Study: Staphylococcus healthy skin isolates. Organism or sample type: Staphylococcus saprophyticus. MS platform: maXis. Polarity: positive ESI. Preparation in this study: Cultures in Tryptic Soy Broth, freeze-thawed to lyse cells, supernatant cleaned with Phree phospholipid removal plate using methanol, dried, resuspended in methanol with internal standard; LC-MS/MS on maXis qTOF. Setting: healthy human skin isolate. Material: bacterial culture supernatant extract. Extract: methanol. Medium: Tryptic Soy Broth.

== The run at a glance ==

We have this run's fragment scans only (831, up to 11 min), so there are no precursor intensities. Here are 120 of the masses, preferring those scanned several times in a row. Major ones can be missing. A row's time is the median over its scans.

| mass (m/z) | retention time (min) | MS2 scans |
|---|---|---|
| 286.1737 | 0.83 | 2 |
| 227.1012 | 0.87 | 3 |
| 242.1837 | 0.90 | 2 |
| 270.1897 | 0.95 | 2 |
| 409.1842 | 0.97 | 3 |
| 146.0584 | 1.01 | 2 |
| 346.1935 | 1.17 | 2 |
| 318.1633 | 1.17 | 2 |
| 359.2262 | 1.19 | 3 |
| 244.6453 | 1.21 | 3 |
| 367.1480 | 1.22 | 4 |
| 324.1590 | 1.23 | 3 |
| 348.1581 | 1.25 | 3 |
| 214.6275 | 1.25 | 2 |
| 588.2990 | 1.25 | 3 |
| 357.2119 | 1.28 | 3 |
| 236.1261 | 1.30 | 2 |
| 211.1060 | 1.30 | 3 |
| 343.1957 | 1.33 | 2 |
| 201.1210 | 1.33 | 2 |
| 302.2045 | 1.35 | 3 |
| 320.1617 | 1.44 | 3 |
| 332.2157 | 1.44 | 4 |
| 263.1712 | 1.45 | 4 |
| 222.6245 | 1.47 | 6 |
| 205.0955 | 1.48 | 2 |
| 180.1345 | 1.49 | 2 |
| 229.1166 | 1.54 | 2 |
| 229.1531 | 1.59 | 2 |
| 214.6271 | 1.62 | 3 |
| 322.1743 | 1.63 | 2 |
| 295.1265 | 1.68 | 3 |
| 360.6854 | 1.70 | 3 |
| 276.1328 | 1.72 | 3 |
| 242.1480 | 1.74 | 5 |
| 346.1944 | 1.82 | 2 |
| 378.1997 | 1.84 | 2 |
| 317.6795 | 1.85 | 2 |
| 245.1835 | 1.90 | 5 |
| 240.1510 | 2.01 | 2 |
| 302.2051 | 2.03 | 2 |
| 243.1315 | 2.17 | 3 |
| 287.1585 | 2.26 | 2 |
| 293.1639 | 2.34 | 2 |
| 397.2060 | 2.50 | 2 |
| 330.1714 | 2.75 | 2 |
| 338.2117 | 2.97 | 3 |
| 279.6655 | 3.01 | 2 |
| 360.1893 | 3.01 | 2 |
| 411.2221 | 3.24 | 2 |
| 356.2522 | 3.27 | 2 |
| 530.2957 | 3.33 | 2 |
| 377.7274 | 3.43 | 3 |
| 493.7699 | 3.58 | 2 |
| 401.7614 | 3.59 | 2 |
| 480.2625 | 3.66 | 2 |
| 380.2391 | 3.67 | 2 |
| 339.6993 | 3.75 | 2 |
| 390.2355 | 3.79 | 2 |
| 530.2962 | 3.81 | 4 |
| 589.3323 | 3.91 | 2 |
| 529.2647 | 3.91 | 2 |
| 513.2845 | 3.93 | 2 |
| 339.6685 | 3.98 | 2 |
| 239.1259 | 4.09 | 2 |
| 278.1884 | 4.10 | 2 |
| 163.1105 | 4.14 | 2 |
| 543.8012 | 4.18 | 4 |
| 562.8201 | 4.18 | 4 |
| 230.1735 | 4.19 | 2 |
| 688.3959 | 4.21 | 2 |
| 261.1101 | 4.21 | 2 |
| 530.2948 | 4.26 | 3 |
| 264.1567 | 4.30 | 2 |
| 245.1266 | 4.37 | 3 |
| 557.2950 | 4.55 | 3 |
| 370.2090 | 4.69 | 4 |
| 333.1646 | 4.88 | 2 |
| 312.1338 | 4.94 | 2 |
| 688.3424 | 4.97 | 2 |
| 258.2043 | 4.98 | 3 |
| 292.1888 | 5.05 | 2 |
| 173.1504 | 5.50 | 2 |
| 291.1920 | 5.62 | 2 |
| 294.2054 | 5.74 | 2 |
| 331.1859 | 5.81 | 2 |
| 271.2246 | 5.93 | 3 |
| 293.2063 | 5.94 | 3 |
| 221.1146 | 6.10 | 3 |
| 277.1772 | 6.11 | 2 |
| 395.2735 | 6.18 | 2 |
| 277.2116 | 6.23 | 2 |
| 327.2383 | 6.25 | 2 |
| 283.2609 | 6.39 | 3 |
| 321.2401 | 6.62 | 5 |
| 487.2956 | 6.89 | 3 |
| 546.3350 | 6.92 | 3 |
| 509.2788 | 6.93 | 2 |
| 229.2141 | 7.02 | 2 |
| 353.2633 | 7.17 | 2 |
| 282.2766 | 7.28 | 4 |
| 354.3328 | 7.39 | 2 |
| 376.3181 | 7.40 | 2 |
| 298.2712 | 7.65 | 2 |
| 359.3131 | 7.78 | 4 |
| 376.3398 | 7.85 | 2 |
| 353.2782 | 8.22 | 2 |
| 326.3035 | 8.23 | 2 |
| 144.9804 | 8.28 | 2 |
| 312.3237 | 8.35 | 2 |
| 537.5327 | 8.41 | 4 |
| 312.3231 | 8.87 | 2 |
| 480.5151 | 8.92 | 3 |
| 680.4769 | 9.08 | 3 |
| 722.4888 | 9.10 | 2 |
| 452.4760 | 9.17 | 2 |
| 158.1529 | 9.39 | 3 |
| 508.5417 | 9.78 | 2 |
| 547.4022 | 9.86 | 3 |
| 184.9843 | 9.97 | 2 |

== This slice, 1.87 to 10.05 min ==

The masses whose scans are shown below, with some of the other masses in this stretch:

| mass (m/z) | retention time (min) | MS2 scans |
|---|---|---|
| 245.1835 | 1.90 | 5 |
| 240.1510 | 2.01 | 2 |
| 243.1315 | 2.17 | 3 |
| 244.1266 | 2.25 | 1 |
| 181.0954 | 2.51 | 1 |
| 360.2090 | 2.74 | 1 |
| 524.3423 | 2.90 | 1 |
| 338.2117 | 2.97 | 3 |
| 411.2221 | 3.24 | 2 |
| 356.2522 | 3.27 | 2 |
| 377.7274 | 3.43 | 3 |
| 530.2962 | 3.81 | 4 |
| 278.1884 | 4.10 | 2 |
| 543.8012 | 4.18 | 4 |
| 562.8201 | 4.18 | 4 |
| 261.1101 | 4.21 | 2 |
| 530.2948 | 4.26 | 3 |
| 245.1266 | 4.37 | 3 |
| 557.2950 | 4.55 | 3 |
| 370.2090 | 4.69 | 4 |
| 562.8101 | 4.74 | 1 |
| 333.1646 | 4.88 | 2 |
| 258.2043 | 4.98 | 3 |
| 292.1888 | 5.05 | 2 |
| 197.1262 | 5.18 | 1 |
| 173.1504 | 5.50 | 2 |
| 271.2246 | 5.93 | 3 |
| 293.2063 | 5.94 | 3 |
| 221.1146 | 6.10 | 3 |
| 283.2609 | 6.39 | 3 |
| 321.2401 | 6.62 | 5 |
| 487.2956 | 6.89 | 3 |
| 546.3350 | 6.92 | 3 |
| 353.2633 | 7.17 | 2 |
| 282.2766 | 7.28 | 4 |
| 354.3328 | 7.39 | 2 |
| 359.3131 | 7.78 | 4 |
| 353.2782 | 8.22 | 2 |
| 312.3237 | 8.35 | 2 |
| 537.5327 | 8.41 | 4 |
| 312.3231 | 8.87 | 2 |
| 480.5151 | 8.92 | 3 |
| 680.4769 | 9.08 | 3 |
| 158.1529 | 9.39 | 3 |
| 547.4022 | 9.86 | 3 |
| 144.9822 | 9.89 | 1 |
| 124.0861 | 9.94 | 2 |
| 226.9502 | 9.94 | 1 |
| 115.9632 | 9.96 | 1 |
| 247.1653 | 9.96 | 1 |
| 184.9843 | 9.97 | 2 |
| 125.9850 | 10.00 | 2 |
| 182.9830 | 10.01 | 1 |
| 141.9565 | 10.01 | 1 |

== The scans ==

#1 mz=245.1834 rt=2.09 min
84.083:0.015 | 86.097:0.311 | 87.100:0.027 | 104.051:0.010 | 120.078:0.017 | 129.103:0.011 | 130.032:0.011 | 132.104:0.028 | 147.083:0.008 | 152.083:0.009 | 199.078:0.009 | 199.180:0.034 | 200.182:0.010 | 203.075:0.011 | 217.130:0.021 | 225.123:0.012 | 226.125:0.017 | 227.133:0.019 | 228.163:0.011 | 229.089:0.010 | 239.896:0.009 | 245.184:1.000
Ion C12H25N2O3+, likely [M+H]+ of C12H24N2O3; structure open.
Peak formulas, by exact mass: 86.097: C5H12N+ loss of C7H13NO3; 132.104: C6H14NO2+ loss of C6H11NO; 199.180: C11H23N2O+ loss of CH2O2; 245.184: precursor
Chance of each structure for C12H24N2O3 [M+H]+: Leucylleucine, CC(C)CC(N)C(=O)NC(CC(C)C)C(=O)O, p=0.26; H-Leu-Ile-OH, CCC(C)C(NC(=O)C(N)CC(C)C)C(=O)O, p=0.08; 2-(2-aminohexanoylamino)-4-methylpentanoic acid, CCCCC(N)C(=O)NC(CC(C)C)C(=O)O, p=0.04; not listed, p=0.62

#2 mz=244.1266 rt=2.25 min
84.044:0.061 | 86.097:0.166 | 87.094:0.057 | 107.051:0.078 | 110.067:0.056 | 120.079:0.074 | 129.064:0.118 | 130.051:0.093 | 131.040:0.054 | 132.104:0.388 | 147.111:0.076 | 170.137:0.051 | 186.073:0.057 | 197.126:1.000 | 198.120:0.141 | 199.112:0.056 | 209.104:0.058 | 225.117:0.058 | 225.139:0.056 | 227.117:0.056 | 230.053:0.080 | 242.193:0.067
Tentative composition C10H18N3O4+. A better scan would help confirm this.

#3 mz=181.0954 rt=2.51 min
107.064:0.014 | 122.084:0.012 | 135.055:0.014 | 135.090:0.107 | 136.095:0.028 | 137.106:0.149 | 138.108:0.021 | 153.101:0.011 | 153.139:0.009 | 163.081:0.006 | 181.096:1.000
Ion formula C9H13N2O2+; adduct and structure open.
Peak formulas, by exact mass: 135.055: C7H7N2O+ loss of C2H6O; 135.090: C8H11N2+ loss of CH2O2; 137.106: C8H13N2+ loss of CO2; 153.101: C8H13N2O+ loss of CO; 181.096: precursor

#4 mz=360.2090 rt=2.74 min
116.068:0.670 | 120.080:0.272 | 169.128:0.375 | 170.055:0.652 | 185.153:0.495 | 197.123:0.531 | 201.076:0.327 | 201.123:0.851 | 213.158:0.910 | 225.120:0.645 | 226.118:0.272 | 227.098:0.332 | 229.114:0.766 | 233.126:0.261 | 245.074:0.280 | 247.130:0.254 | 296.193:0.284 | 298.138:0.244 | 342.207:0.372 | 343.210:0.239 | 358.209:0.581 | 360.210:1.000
Tentative composition C16H30N3O6+. A better scan would help confirm this.
Peak formulas, by exact mass: 120.080: C8H10N+; 170.055: C6H8N3O3+ loss of C10H22O3; 185.153: C11H21O2+ loss of C5H9N3O4; 201.076: C9H13O5+ loss of C7H17N3O; 201.123: C9H17N2O3+ loss of C7H13NO3; 213.158: C11H21N2O2+ loss of C5H9NO4; 226.118: C10H16N3O3+ loss of C6H14O3; 245.074: C9H13N2O6+ loss of C7H17N; 298.138: C13H20N3O5+

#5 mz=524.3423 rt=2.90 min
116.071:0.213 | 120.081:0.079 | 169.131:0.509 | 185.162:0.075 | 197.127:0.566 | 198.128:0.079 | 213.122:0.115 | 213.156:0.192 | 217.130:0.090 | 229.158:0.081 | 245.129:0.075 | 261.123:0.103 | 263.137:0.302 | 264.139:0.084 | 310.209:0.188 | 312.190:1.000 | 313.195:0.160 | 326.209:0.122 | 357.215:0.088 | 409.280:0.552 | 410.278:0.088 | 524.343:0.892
Ion C26H46N5O6+, likely [M+H]+ of C26H45N5O6; structure open.
Peak formulas, by exact mass: 116.071: C5H10NO2+; 120.081: C8H10N+; 197.127: C10H17N2O2+; 213.122: C10H17N2O3+; 217.130: C8H17N4O3+; 229.158: C16H21O+; 245.129: C14H17N2O2+; 261.123: C14H17N2O3+; 326.209: C16H28N3O4+ loss of C10H18N2O2; 357.215: C16H29N4O5+ loss of C10H17NO; 409.280: C21H37N4O4+ loss of C5H9NO2; 524.343: precursor
Chance of each structure for C26H45N5O6 [M+H]+: CC(C)CC(NC(=O)C(N)C(C)C)C(=O)N1CCCC1C(=O)NC(C(=O)N1CCCC1C(=O)O)C(C)C, p=0.14; CCC(C)C(NC(=O)C(N)C(C)C)C(=O)N1CCCC1C(=O)NC(C(=O)N1CCCC1C(=O)O)C(C)C (in silico), p=0.03; not listed, p=0.83

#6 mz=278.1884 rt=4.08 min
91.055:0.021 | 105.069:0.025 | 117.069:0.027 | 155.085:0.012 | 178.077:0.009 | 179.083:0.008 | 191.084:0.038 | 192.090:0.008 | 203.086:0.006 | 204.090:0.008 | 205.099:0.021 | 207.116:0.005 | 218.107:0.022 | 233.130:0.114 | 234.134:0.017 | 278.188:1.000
[M+H]+, C20H23N, CN(C)CCC=C1c2ccccc2CCc2ccccc21, Amitriptyline [level 2].
Peak formulas, by exact mass: 91.055: C7H7+ benzyl/tropylium; 105.069: C8H9+ loss of C12H15N; 117.069: C9H9+ loss of C11H15N; 155.085: C12H11+ loss of C8H13N; 179.083: C14H11+ loss of C6H13N; 191.084: C15H11+ loss of C5H13N; 205.099: C16H13+ from *C=C1c2ccccc2CCc2ccccc21; 207.116: C16H15+ from *C=C1c2ccccc2CCc2ccccc21; 233.130: C18H17+ loss of C2H7N; 278.188: precursor

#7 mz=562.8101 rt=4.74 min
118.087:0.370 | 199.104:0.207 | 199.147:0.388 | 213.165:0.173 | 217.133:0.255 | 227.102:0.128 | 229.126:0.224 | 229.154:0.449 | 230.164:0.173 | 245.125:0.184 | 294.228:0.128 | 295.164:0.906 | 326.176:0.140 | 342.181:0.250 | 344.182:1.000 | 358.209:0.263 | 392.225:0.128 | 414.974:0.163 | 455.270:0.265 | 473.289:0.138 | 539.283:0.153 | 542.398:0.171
Small ions: 118.087 C5H12NO2+.

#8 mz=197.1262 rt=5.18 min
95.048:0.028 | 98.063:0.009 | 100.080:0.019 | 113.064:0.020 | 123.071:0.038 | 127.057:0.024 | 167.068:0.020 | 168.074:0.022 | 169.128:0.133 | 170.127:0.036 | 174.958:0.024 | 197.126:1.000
Tentative composition C10H17N2O2+. A better scan would help confirm this.

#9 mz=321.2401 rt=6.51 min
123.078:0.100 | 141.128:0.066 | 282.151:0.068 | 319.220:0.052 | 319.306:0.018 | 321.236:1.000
Ion formula C18H34NaO3+; adduct and structure open. Another ion of the same compound would help confirm this.
Peak formulas, by exact mass: 123.078: C6H12NaO+ loss of C12H22O2; 141.128: C9H17O+ loss of C9H17NaO2; 321.236: precursor

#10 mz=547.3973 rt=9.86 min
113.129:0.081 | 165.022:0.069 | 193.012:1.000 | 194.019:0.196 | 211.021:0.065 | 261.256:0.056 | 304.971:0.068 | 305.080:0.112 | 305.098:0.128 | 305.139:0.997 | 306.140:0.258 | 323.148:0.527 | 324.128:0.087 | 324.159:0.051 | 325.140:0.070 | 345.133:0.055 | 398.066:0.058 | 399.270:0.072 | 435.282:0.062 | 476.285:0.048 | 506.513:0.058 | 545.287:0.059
Ion C33H55O6+, likely [M+H]+ of C33H54O6; structure open. Likely class: Benzene and substituted derivatives.
Peak formulas, by exact mass: 193.012: C9H5O5+; 211.021: C9H7O6+; 261.256: C19H33+; 305.139: C17H21O5+; 323.148: C17H23O6+; 399.270: C22H39O6+ loss of C11H16

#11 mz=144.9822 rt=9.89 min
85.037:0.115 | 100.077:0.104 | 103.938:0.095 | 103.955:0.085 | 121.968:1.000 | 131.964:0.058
Probably not a sample metabolite as such: chromium adduct ion, CrC2H7NO3+.

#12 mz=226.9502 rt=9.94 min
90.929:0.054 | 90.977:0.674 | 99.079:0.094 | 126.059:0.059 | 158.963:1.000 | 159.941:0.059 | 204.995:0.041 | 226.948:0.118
Reads as salt cluster ion. A better scan would help confirm this.

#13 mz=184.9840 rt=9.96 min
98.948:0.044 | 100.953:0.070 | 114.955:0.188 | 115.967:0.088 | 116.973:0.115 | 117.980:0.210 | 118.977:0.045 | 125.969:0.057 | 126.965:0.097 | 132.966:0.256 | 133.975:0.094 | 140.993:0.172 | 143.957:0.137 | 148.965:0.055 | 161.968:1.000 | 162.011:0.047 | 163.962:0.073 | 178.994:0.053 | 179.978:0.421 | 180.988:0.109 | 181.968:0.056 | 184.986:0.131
Reads as inorganic or metal-containing ion. A better scan would help confirm this.

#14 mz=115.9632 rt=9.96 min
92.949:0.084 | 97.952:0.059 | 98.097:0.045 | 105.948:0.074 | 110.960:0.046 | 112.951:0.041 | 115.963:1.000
Reads as inorganic or metal-containing ion.

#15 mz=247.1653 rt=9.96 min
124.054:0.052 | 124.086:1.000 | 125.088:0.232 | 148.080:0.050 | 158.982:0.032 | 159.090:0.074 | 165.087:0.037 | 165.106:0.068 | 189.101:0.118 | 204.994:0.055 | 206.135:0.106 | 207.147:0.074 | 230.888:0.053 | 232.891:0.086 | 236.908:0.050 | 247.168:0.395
Ion formula C12H19N6+; adduct and structure open. A better scan would help confirm this.
Peak formulas, by exact mass: 124.086: C6H10N3+ loss of C6H9N3; 159.090: C10H11N2+ loss of C2H8N4; 247.168: precursor

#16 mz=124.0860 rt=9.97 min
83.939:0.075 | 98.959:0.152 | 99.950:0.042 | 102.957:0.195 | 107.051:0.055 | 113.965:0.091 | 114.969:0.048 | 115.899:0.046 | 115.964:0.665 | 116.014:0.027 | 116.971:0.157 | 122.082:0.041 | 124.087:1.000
Tentative composition C6H10N3+. A better scan would help confirm this. Some main peaks are unassigned, so the spectrum may be mixed.

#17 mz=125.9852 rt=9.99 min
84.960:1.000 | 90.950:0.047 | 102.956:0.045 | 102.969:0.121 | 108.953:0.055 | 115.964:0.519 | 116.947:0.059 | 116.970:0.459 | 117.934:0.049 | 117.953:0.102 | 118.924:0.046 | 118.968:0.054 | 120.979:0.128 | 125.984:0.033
Reads as inorganic or metal-containing ion.

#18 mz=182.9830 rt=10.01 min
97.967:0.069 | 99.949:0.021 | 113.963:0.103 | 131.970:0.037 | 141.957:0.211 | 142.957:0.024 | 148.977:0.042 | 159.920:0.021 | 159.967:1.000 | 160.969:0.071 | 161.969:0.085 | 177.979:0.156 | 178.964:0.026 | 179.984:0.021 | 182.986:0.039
Reads as inorganic or metal-containing ion.

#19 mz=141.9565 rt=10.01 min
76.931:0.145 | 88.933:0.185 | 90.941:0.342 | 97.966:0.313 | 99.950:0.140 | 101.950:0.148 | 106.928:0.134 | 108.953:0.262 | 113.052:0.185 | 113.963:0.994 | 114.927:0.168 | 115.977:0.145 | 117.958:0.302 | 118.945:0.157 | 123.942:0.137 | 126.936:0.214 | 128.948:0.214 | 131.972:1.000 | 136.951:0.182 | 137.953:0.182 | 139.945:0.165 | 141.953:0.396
Reads as inorganic or metal-containing ion. A better scan would help confirm this.

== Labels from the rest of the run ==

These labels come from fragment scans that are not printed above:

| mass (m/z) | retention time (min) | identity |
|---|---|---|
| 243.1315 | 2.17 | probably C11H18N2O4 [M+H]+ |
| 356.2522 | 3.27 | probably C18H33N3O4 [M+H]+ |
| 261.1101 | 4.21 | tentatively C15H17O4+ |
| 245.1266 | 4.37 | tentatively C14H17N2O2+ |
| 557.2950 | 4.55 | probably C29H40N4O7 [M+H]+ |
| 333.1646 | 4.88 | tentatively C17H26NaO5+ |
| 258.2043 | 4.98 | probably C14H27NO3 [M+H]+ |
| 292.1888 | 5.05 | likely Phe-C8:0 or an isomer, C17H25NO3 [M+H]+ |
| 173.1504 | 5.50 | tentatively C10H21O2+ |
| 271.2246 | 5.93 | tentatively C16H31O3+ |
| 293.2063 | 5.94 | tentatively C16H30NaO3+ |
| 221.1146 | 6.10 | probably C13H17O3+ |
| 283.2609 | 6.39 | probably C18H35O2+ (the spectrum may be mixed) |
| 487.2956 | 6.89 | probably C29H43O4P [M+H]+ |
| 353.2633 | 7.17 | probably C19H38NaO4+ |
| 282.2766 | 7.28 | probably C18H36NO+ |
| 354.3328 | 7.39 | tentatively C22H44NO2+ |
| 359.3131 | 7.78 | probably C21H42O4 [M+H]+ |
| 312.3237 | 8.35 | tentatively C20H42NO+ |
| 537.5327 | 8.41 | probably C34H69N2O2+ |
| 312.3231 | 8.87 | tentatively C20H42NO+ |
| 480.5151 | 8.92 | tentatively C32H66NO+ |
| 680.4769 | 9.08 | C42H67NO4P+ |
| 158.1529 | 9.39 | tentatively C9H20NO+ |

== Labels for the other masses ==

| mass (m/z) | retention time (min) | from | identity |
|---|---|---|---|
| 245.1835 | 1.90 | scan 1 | probably C12H24N2O3 [M+H]+ |
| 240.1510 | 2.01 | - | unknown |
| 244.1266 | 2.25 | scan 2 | tentatively C10H18N3O4+ |
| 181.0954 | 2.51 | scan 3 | C9H13N2O2+ |
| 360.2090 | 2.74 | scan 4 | tentatively C16H30N3O6+ |
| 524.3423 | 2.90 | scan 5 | probably C26H45N5O6 [M+H]+ |
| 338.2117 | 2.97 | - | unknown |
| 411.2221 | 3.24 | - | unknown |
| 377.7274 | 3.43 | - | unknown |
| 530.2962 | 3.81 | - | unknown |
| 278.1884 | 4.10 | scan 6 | putatively Amitriptyline, C20H23N [M+H]+ |
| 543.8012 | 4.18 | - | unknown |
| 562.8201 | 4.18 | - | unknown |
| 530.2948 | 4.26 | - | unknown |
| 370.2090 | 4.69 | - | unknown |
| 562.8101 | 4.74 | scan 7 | unknown |
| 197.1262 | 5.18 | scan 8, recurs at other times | tentatively C10H17N2O2+ (perhaps background, or a peak's tail) |
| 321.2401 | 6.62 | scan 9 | probably C18H34NaO3+ |
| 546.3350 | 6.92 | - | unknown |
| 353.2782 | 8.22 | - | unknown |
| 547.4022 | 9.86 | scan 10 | probably C33H54O6 [M+H]+ |
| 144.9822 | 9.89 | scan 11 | probably a chromium adduct ion |
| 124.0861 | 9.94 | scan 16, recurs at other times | tentatively C6H10N3+ (the spectrum may be mixed) (perhaps background, or a peak's tail) |
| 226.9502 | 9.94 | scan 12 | probably a salt cluster ion |
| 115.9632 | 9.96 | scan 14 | probably an inorganic or metal-containing ion |
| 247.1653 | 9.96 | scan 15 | probably C12H19N6+ |
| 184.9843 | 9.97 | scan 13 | probably an inorganic or metal-containing ion |
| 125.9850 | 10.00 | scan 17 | probably an inorganic or metal-containing ion |
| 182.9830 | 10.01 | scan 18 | probably an inorganic or metal-containing ion |
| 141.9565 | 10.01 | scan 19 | probably an inorganic or metal-containing ion |